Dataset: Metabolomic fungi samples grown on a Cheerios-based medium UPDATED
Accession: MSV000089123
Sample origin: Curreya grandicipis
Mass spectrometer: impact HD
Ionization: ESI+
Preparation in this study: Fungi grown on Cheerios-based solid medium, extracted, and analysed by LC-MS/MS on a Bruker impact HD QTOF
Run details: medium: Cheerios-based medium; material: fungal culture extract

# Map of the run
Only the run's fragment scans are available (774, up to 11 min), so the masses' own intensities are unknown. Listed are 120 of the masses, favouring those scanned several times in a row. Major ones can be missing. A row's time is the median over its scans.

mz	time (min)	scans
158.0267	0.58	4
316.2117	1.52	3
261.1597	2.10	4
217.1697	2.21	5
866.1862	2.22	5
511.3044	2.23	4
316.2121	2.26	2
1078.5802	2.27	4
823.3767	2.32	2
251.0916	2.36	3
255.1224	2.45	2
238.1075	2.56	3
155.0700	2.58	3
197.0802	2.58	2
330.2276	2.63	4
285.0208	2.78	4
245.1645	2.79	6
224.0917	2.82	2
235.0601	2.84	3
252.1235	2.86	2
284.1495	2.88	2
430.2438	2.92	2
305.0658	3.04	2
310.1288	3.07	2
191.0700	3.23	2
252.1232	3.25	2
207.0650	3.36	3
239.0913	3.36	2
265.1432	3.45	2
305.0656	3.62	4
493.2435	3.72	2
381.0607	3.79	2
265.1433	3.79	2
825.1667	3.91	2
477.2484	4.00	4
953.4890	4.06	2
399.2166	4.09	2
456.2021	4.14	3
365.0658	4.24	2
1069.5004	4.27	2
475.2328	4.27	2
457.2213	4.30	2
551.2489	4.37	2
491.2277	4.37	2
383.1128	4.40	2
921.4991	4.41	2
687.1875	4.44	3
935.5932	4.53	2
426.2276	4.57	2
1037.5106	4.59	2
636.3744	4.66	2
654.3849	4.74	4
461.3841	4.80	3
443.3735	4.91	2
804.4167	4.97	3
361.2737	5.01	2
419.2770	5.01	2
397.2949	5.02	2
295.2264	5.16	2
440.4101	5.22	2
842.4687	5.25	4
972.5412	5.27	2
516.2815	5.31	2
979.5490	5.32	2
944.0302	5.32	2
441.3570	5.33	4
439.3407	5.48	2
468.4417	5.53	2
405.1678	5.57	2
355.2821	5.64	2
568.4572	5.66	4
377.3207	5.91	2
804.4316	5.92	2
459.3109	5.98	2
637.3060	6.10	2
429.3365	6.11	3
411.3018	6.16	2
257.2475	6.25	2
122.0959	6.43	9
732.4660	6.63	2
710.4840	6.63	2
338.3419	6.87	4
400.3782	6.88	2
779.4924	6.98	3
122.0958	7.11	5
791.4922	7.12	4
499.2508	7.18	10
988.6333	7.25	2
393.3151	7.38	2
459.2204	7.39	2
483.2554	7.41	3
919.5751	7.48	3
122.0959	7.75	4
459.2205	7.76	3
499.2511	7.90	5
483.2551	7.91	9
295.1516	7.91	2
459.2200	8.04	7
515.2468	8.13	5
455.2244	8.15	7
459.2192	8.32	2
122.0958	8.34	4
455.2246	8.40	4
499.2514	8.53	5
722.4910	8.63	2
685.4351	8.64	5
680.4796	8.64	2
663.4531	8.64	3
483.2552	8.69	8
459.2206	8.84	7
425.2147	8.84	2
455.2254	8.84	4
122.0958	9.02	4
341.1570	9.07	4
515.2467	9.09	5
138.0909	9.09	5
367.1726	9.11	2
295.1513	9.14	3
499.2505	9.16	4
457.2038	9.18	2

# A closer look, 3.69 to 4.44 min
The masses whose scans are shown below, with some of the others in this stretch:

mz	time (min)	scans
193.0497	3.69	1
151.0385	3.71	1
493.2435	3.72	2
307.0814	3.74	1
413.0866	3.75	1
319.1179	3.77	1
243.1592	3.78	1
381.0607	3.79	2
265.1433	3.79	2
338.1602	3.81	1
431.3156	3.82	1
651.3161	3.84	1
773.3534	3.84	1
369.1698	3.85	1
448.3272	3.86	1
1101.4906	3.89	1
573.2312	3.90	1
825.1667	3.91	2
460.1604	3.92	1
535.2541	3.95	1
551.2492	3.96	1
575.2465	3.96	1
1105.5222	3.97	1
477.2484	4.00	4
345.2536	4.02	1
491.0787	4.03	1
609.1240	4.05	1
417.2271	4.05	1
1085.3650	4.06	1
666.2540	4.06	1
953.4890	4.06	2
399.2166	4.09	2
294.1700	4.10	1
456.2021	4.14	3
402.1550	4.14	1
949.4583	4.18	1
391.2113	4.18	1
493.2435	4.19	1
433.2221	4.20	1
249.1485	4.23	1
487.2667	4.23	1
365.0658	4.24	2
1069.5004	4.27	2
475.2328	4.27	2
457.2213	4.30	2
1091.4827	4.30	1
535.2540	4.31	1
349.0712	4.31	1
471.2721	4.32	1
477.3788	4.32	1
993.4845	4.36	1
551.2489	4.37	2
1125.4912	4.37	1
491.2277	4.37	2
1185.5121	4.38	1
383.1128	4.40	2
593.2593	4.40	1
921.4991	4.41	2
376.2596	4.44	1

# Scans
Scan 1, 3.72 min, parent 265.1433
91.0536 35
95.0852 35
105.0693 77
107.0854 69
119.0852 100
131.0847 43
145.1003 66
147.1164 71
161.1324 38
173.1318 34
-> The ion is C15H21O4+.
Annotated peaks:
91.0536 = C7H7+ (C8H14O4 lost)
95.0852 = C7H11+ (C8H10O4 lost)
105.0693 = C8H9+ (C7H12O4 lost)
107.0854 = C8H11+ (C7H10O4 lost)
119.0852 = C9H11+ (C6H10O4 lost)
131.0847 = C10H11+ (C5H10O4 lost)
145.1003 = C11H13+ (C4H8O4 lost)
147.1164 = C11H15+ (C4H6O4 lost)
161.1324 = C12H17+ (C3H4O4 lost)
173.1318 = C13H17+ (C2H4O4 lost)

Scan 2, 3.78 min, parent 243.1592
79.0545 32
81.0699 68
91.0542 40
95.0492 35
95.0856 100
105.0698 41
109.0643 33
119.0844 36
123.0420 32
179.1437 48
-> Ion C13H23O4+, likely [M+H]+ of C13H22O4; structure open.
Annotated peaks:
79.0545 = C6H7+ (C7H16O4 lost)
81.0699 = C6H9+ (C7H14O4 lost)
91.0542 = C7H7+
95.0492 = C6H7O+ (C7H16O3 lost)
95.0856 = C7H11+ (C6H12O4 lost)
105.0698 = C8H9+
109.0643 = C7H9O+ (C6H14O3 lost)
119.0844 = C9H11+

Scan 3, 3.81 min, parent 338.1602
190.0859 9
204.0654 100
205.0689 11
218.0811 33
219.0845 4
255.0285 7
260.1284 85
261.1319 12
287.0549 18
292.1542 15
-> The ion is C17H24NO6+.
Annotated peaks:
190.0859 = C11H12NO2+ (C6H12O4 lost)
204.0654 = C11H10NO3+ (C6H14O3 lost)
218.0811 = C12H12NO3+ (C5H12O3 lost)
292.1542 = C16H22NO4+ (CH2O2 lost)

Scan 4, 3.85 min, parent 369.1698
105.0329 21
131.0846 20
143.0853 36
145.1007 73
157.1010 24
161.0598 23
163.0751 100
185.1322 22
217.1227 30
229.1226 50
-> The ion is C22H25O5+.
Annotated peaks:
105.0329 = C7H5O+
131.0846 = C10H11+
143.0853 = C11H11+
145.1007 = C11H13+
157.1010 = C12H13+
161.0598 = C10H9O2+
163.0751 = C10H11O2+
185.1322 = C14H17+ (C8H8O5 lost)

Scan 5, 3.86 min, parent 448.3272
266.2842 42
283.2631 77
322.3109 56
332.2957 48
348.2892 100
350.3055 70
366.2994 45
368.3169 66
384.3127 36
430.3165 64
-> Ion C23H46NO7+, likely [M+H]+ of C23H45NO7; structure open.
Annotated peaks:
266.2842 = C18H36N+ (C5H10O7 lost)
283.2631 = C18H35O2+ (C5H11NO5 lost)
348.2892 = C22H38NO2+
350.3055 = C22H40NO2+
366.2994 = C22H40NO3+
430.3165 = C23H44NO6+ (H2O lost)

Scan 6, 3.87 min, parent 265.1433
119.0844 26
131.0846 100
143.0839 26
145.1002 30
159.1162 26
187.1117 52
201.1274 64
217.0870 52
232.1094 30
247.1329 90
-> The ion is C15H21O4+.
Annotated peaks:
119.0844 = C9H11+ (C6H10O4 lost)
131.0846 = C10H11+ (C5H10O4 lost)
145.1002 = C11H13+ (C4H8O4 lost)
159.1162 = C12H15+ (C3H6O4 lost)
187.1117 = C13H15O+ (C2H6O3 lost)
201.1274 = C14H17O+ (CH2O2 + H2O lost)
232.1094 = C14H16O3+•
247.1329 = C15H19O3+ (H2O lost)

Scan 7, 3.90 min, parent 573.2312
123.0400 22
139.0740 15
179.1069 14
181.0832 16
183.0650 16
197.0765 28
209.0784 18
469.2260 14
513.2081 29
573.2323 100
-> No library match. No confident formula. Neutral losses: C2H4O2 to 513.2081.

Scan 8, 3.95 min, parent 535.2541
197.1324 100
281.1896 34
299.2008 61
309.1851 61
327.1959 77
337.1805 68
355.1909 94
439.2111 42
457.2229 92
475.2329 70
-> Ion C28H39O10+, likely [M+H]+ of C28H38O10; structure open.
Annotated peaks:
197.1324 = C15H17+
281.1896 = C20H25O+
309.1851 = C21H25O2+
439.2111 = C26H31O6+
475.2329 = C26H35O8+ (C2H4O2 lost)

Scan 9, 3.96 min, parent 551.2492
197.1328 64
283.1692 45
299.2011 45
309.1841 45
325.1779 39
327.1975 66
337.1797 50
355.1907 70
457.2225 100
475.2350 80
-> Best ion formula, uncertain: C28H39O11+.
Annotated peaks:
197.1328 = C15H17+
283.1692 = C19H23O2+
309.1841 = C21H25O2+
325.1779 = C21H25O3+
337.1797 = C22H25O3+
355.1907 = C22H27O4+ (C6H12O7 lost)

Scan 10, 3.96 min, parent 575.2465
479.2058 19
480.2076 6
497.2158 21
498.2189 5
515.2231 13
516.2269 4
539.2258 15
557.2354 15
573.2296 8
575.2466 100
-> Best ion formula, uncertain: C28H40NaO11+.
Annotated peaks:
479.2058 = C28H31O7+
497.2158 = C28H33O8+
515.2231 = C26H36NaO9+ (C2H4O2 lost)
557.2354 = C28H38NaO10+ (H2O lost)
575.2466 = precursor

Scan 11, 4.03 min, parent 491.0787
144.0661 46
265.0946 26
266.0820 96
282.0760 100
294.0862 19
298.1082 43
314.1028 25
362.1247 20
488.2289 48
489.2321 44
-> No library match. No confident formula.

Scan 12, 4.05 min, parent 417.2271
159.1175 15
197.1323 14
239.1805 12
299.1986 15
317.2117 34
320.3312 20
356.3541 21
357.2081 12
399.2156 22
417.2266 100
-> The ion is C24H33O6+.

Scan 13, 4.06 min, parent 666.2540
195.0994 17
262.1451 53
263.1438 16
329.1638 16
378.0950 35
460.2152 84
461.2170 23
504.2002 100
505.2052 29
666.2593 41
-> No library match. Candidate ion formulas, none certain: C27H44N3O14S+, score 0.40. Neutral losses: C6H10O5 to 504.2002.

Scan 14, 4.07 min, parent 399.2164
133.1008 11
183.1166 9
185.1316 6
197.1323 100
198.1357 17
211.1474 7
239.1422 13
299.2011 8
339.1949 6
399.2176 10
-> The ion is C24H31O5+.
Annotated peaks:
133.1008 = C10H13+
183.1166 = C14H15+
185.1316 = C14H17+
197.1323 = C15H17+
211.1474 = C16H19+ (C8H12O5 lost)
239.1422 = C17H19O+ (C7H12O4 lost)
339.1949 = C22H27O3+ (C2H4O2 lost)
399.2176 = precursor

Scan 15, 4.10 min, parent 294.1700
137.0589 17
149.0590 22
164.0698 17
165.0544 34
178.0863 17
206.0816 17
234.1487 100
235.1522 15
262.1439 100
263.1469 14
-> The ion is C16H24NO4+.
Annotated peaks:
137.0589 = C8H9O2+ (C8H15NO2 lost)
149.0590 = C9H9O2+ (C7H15NO2 lost)
164.0698 = C9H10NO2+ (C7H14O2 lost)
165.0544 = C9H9O3+ (C7H15NO lost)
178.0863 = C10H12NO2+ (C6H12O2 lost)
234.1487 = C14H20NO2+ (C2H4O2 lost)
262.1439 = C15H20NO3+ (CH4O lost)

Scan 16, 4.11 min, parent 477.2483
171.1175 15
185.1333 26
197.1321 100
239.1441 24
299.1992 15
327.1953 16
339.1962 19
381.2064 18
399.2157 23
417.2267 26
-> The ion is C26H37O8+.
Annotated peaks:
197.1321 = C15H17+
299.1992 = C20H27O2+ (C6H10O6 lost)
327.1953 = C21H27O3+ (C5H10O5 lost)
399.2157 = C24H31O5+ (C2H6O3 lost)
417.2267 = C24H33O6+ (C2H4O2 lost)

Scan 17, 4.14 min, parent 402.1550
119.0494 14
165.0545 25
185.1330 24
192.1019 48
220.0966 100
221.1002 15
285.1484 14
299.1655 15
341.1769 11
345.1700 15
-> Best ion formula, uncertain: C21H24NO7+.
Annotated peaks:
119.0494 = C8H7O+
165.0545 = C9H9O3+
192.1019 = C11H14NO2+
220.0966 = C12H14NO3+ (C9H10O4 lost)
285.1484 = C18H21O3+ (C3H3NO4 lost)

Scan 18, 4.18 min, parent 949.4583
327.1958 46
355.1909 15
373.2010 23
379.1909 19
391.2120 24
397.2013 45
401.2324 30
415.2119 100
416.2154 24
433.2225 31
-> Best ion formula, uncertain: C52H69O16+.

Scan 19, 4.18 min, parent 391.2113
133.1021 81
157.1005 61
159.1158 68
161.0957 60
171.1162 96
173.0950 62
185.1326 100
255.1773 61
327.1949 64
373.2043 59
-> Ion C22H31O6+, likely [M+H]+ of C22H30O6; structure open.
Annotated peaks:
157.1005 = C12H13+
159.1158 = C12H15+
161.0957 = C11H13O+
171.1162 = C13H15+
173.0950 = C12H13O+
185.1326 = C14H17+
327.1949 = C21H27O3+ (CH2O2 + H2O lost)

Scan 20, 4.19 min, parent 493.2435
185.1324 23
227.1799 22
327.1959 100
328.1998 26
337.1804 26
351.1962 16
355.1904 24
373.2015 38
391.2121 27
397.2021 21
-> Ion C26H37O9+, likely [M+H]+ of C26H36O9; structure open.

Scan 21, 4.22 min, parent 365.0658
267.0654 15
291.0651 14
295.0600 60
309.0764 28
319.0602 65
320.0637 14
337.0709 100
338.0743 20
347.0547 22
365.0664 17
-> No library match. Candidate ion formulas, none certain: C15H18NaO7S+, score 0.51. If right, neutral C15H18O7S, [M+Na]+. Under C15H18NaO7S+: assigned ions: 347.0547 C15H16NaO6S+, 337.0709 C14H18NaO6S+, 319.0602 C14H16NaO5S+, 309.0764 C13H18NaO5S+, 295.0600 C12H16NaO5S+, 291.0651 C13H16NaO4S+, 267.0654 C11H16NaO4S+. Neutral losses: H2O to 347.0547, CO to 337.0709, CH2O2 to 319.0602, C2H2O3 to 291.0651.

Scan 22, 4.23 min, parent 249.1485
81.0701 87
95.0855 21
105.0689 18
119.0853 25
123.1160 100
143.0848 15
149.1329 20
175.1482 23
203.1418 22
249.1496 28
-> The ion is C15H21O3+.
Annotated peaks:
81.0701 = C6H9+ (C9H12O3 lost)
95.0855 = C7H11+ (C8H10O3 lost)
105.0689 = C8H9+ (C7H12O3 lost)
119.0853 = C9H11+ (C6H10O3 lost)
123.1160 = C9H15+ (C6H6O3 lost)
143.0848 = C11H11+ (C4H10O3 lost)
149.1329 = C11H17+ (C4H4O3 lost)
175.1482 = C13H19+ (C2H2O3 lost)
203.1418 = C14H19O+ (CH2O2 lost)
249.1496 = precursor

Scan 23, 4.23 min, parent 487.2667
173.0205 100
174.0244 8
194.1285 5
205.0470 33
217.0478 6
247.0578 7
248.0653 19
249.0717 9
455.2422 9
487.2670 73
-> Best ion formula, uncertain: C26H40NaO7+.
Annotated peaks:
173.0205 = C8H6NaO3+
205.0470 = C9H10NaO4+
247.0578 = C11H12NaO5+
248.0653 = C11H13NaO5+•
249.0717 = C11H14NaO5+
487.2670 = precursor

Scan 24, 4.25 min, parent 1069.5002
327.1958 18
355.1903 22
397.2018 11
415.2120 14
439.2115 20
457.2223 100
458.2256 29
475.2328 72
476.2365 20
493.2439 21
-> Ion C56H77O20+, likely [2M+H]+ of C28H38O10; structure open. This ion alone may not settle the call.
Annotated peaks:
355.1903 = C22H27O4+
439.2115 = C26H31O6+
457.2223 = C26H33O7+
475.2328 = C26H35O8+

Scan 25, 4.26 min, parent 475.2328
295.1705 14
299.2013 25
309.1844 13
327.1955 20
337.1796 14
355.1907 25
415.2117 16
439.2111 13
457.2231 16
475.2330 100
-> Best ion formula, uncertain: C26H35O8+.
Annotated peaks:
309.1844 = C21H25O2+ (C5H10O6 lost)
327.1955 = C21H27O3+ (C5H8O5 lost)
337.1796 = C22H25O3+ (C4H10O5 lost)
355.1907 = C22H27O4+ (C4H8O4 lost)
415.2117 = C24H31O6+ (C2H4O2 lost)
439.2111 = C26H31O6+ (2 H2O lost)
475.2330 = precursor

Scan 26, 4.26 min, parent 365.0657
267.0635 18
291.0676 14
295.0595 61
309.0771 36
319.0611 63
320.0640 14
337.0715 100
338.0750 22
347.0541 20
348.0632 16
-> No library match. Candidate ion formulas, none certain: C15H18NaO7S+, score 0.47. Neutral losses: H2O to 347.0541.

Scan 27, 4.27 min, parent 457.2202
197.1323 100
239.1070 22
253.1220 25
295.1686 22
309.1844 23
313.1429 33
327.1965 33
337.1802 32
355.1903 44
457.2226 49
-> Best ion formula, uncertain: C26H33O7+. This ion alone may not settle the call.
Annotated peaks:
197.1323 = C15H17+
253.1220 = C17H17O2+
295.1686 = C20H23O2+ (C6H10O5 lost)
309.1844 = C21H25O2+ (C5H8O5 lost)
313.1429 = C19H21O4+ (C7H12O3 lost)
355.1903 = C22H27O4+ (C4H6O3 lost)
457.2226 = precursor

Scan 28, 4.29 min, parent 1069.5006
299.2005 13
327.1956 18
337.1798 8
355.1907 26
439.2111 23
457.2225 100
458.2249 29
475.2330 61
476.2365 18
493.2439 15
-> Ion C56H77O20+, likely [2M+H]+ of C28H38O10; structure open. This ion alone may not settle the call.
Annotated peaks:
299.2005 = C20H27O2+
327.1956 = C21H27O3+
337.1798 = C22H25O3+
439.2111 = C26H31O6+
457.2225 = C26H33O7+
475.2330 = C26H35O8+

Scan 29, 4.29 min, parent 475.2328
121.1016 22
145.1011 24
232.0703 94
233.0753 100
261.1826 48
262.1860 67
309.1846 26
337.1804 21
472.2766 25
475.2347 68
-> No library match. No confident formula. Fragments with one fitting formula: 145.1011 C11H13+.

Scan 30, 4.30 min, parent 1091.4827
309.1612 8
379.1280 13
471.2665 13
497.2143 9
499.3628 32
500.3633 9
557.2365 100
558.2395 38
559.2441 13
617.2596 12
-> Appears at about the same time as scan 24, and the two masses fit one molecule, C28H38O10, as [2M+H]+ there and [2M+Na]+ here. So this ion is probably C56H76NaO20+.

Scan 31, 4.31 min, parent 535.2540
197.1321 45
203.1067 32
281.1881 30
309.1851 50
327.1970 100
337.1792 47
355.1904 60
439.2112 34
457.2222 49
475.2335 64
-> The ion is C28H39O10+.
Annotated peaks:
197.1321 = C15H17+
203.1067 = C13H15O2+
281.1881 = C20H25O+
309.1851 = C21H25O2+
337.1792 = C22H25O3+ (C6H14O7 lost)
355.1904 = C22H27O4+ (C6H12O6 lost)
439.2112 = C26H31O6+
457.2222 = C26H33O7+ (C2H6O3 lost)

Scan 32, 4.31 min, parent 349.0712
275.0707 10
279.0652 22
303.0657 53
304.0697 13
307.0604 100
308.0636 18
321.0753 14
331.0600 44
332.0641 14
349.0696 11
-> Ion C20H13O6+, likely [M+H]+ of C20H12O6; structure open.

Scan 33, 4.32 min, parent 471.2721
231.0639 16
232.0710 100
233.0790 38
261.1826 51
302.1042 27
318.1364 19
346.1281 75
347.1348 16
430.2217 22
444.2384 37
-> The ion is C26H40NaO6+. Much of the strong signal is not assigned to this ion.

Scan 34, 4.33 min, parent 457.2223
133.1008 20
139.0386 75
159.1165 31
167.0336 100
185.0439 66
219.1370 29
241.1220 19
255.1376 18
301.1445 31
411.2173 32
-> Best ion formula, uncertain: C26H33O7+.
Annotated peaks:
133.1008 = C10H13+
139.0386 = C7H7O3+
159.1165 = C12H15+
167.0336 = C8H7O4+
185.0439 = C8H9O5+
219.1370 = C14H19O2+
241.1220 = C16H17O2+
255.1376 = C17H19O2+

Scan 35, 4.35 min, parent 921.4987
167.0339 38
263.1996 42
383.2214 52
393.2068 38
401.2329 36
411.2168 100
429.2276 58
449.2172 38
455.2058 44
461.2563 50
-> Best ion formula, uncertain: C52H73O14+.

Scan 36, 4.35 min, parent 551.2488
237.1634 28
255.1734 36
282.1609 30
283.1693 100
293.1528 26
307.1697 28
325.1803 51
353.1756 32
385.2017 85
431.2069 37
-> Ion C28H39O11+, likely [M+H]+ of C28H38O11; structure open.
Annotated peaks:
237.1634 = C18H21+
255.1734 = C18H23O+
282.1609 = C19H22O2+•
283.1693 = C19H23O2+
293.1528 = C20H21O2+

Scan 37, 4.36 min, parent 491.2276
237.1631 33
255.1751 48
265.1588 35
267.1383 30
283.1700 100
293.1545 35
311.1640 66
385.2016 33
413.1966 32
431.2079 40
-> Best ion formula, uncertain: C26H35O9+.
Annotated peaks:
237.1631 = C18H21+
265.1588 = C19H21O+
311.1640 = C20H23O3+ (C6H12O6 lost)

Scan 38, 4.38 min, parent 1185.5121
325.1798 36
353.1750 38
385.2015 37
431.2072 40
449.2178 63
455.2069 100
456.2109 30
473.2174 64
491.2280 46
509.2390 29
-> Best ion formula, uncertain: C60H81O24+.

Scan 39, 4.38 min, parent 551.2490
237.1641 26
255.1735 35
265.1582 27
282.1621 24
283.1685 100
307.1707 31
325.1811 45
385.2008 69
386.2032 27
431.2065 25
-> Ion C28H39O11+, likely [M+H]+ of C28H38O11; structure open.
Annotated peaks:
255.1735 = C18H23O+
265.1582 = C19H21O+
283.1685 = C19H23O2+
385.2008 = C23H29O5+ (C5H10O6 lost)
431.2065 = C24H31O7+ (C4H8O4 lost)

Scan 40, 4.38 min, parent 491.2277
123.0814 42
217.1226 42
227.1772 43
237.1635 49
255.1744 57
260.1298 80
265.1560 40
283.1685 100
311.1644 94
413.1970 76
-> The ion is C26H35O9+.
Annotated peaks:
237.1635 = C18H21+
255.1744 = C18H23O+
283.1685 = C19H23O2+
311.1644 = C20H23O3+ (C6H12O6 lost)

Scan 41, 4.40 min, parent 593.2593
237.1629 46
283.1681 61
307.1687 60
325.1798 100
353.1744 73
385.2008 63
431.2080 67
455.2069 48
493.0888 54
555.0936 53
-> Ion C30H41O12+, likely [M+H]+ of C30H40O12; structure open.
Candidates for C30H40O12 [M+H]+, with the chance of each:
0.10 Esulatin B, C=C1C(OC(C)=O)CC(=O)C(C)(C)C=CC(C)C(=O)C2(OC(C)=O)CC(C)(OC(C)=O)C(OC(C)=O)C2C1OC(C)=O
0.90 none of these
Annotated peaks:
237.1629 = C18H21+
283.1681 = C19H23O2+
307.1687 = C21H23O2+
325.1798 = C21H25O3+
353.1744 = C22H25O4+
385.2008 = C23H29O5+

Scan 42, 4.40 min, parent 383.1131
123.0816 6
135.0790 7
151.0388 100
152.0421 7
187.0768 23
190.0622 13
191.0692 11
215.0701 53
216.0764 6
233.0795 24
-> Tentatively mitorubrin, CC=CC1=CC2=CC(=O)C(C)(OC(=O)c3c(C)cc(O)cc3O)C(=O)C2=CO1 (C21H18O7, [M+H]+).
Candidates, with the chance of each:
0.52 mitorubrin, CC=CC1=CC2=CC(=O)C(C)(OC(=O)c3c(C)cc(O)cc3O)C(=O)C2=CO1 as [M+H]+
0.03 Purpurquinone C, CC=CC1=CC2=CC(=O)C(C)(OC(=O)c3c(C)cc(O)cc3O)C(=O)C2(O)CO1 as [M+H-H2O]+
0.03 Talaraculone F, Cc1cc(O)cc(O)c1C(=O)OC1C2=COC(C=CCO)=CC2=CC(=O)C1(C)O as [M+H-H2O]+
0.42 none of these
Annotated peaks:
151.0388 = C8H7O3+
190.0622 = C11H10O3+•
191.0692 = C11H11O3+ (C10H8O4 lost)
215.0701 = C13H11O3+ (C8H8O4 lost)
233.0795 = C13H13O4+ (C8H6O3 lost)

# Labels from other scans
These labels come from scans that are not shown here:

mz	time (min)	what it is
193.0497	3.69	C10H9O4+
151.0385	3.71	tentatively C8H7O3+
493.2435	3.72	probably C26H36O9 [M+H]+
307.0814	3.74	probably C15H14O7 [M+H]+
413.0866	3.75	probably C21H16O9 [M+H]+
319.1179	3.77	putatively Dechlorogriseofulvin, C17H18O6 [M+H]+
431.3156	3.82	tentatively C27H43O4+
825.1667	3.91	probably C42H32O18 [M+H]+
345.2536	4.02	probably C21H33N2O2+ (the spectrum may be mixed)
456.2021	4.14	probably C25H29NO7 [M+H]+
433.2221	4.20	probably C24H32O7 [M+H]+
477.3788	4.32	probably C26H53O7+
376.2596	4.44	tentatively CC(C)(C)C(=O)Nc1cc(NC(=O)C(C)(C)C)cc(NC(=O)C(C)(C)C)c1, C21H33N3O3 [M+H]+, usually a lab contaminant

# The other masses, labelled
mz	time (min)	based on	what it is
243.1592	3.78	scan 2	probably C13H22O4 [M+H]+
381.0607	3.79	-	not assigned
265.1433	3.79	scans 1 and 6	C15H21O4+
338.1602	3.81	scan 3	C17H24NO6+
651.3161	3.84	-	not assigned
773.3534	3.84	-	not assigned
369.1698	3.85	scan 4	C22H25O5+
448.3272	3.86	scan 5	probably C23H45NO7 [M+H]+
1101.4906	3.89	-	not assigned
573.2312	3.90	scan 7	not assigned
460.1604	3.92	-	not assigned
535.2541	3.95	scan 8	probably C28H38O10 [M+H]+
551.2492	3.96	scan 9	tentatively C28H39O11+
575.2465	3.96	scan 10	tentatively C28H40NaO11+
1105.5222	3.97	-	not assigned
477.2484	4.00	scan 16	C26H37O8+
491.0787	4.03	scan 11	not assigned
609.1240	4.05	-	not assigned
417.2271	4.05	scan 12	probably C24H33O6+
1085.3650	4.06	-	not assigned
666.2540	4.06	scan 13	not assigned
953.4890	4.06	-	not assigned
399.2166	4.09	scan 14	C24H31O5+
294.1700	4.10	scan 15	C16H24NO4+
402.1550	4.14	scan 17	tentatively C21H24NO7+
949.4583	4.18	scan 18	tentatively C52H69O16+
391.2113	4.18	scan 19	probably C22H30O6 [M+H]+
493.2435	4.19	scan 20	probably C26H36O9 [M+H]+
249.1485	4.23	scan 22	C15H21O3+
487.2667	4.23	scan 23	tentatively C26H40NaO7+
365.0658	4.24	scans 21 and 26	not assigned
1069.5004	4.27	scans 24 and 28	probably C28H38O10 [2M+H]+
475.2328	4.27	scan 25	tentatively C26H35O8+
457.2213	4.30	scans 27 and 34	tentatively C26H33O7+
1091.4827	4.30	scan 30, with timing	probably [2M+Na]+ of the molecule that gives 1069.5004 (C28H38O10)
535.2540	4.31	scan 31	C28H39O10+
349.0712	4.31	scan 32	probably C20H12O6 [M+H]+
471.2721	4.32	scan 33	probably C26H40NaO6+ (the spectrum may be mixed)
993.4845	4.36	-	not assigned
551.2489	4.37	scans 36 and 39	probably C28H38O11 [M+H]+
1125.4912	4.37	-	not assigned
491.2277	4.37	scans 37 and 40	tentatively C26H35O9+
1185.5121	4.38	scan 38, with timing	probably [2M+H]+ of the molecule that gives 593.2593 (C30H40O12)
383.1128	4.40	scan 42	tentatively mitorubrin, C21H18O7 [M+H]+
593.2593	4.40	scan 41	probably C30H40O12 [M+H]+
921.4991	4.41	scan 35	tentatively C52H73O14+

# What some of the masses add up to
- At 4.27 min, 2 masses probably come from one molecule, C28H38O10: 1069.5004 [2M+H]+ and 1091.4827 [2M+Na]+.
- At 4.40 min, 2 masses probably come from one molecule, C30H40O12: 593.2593 [M+H]+ and 1185.5121 [2M+H]+.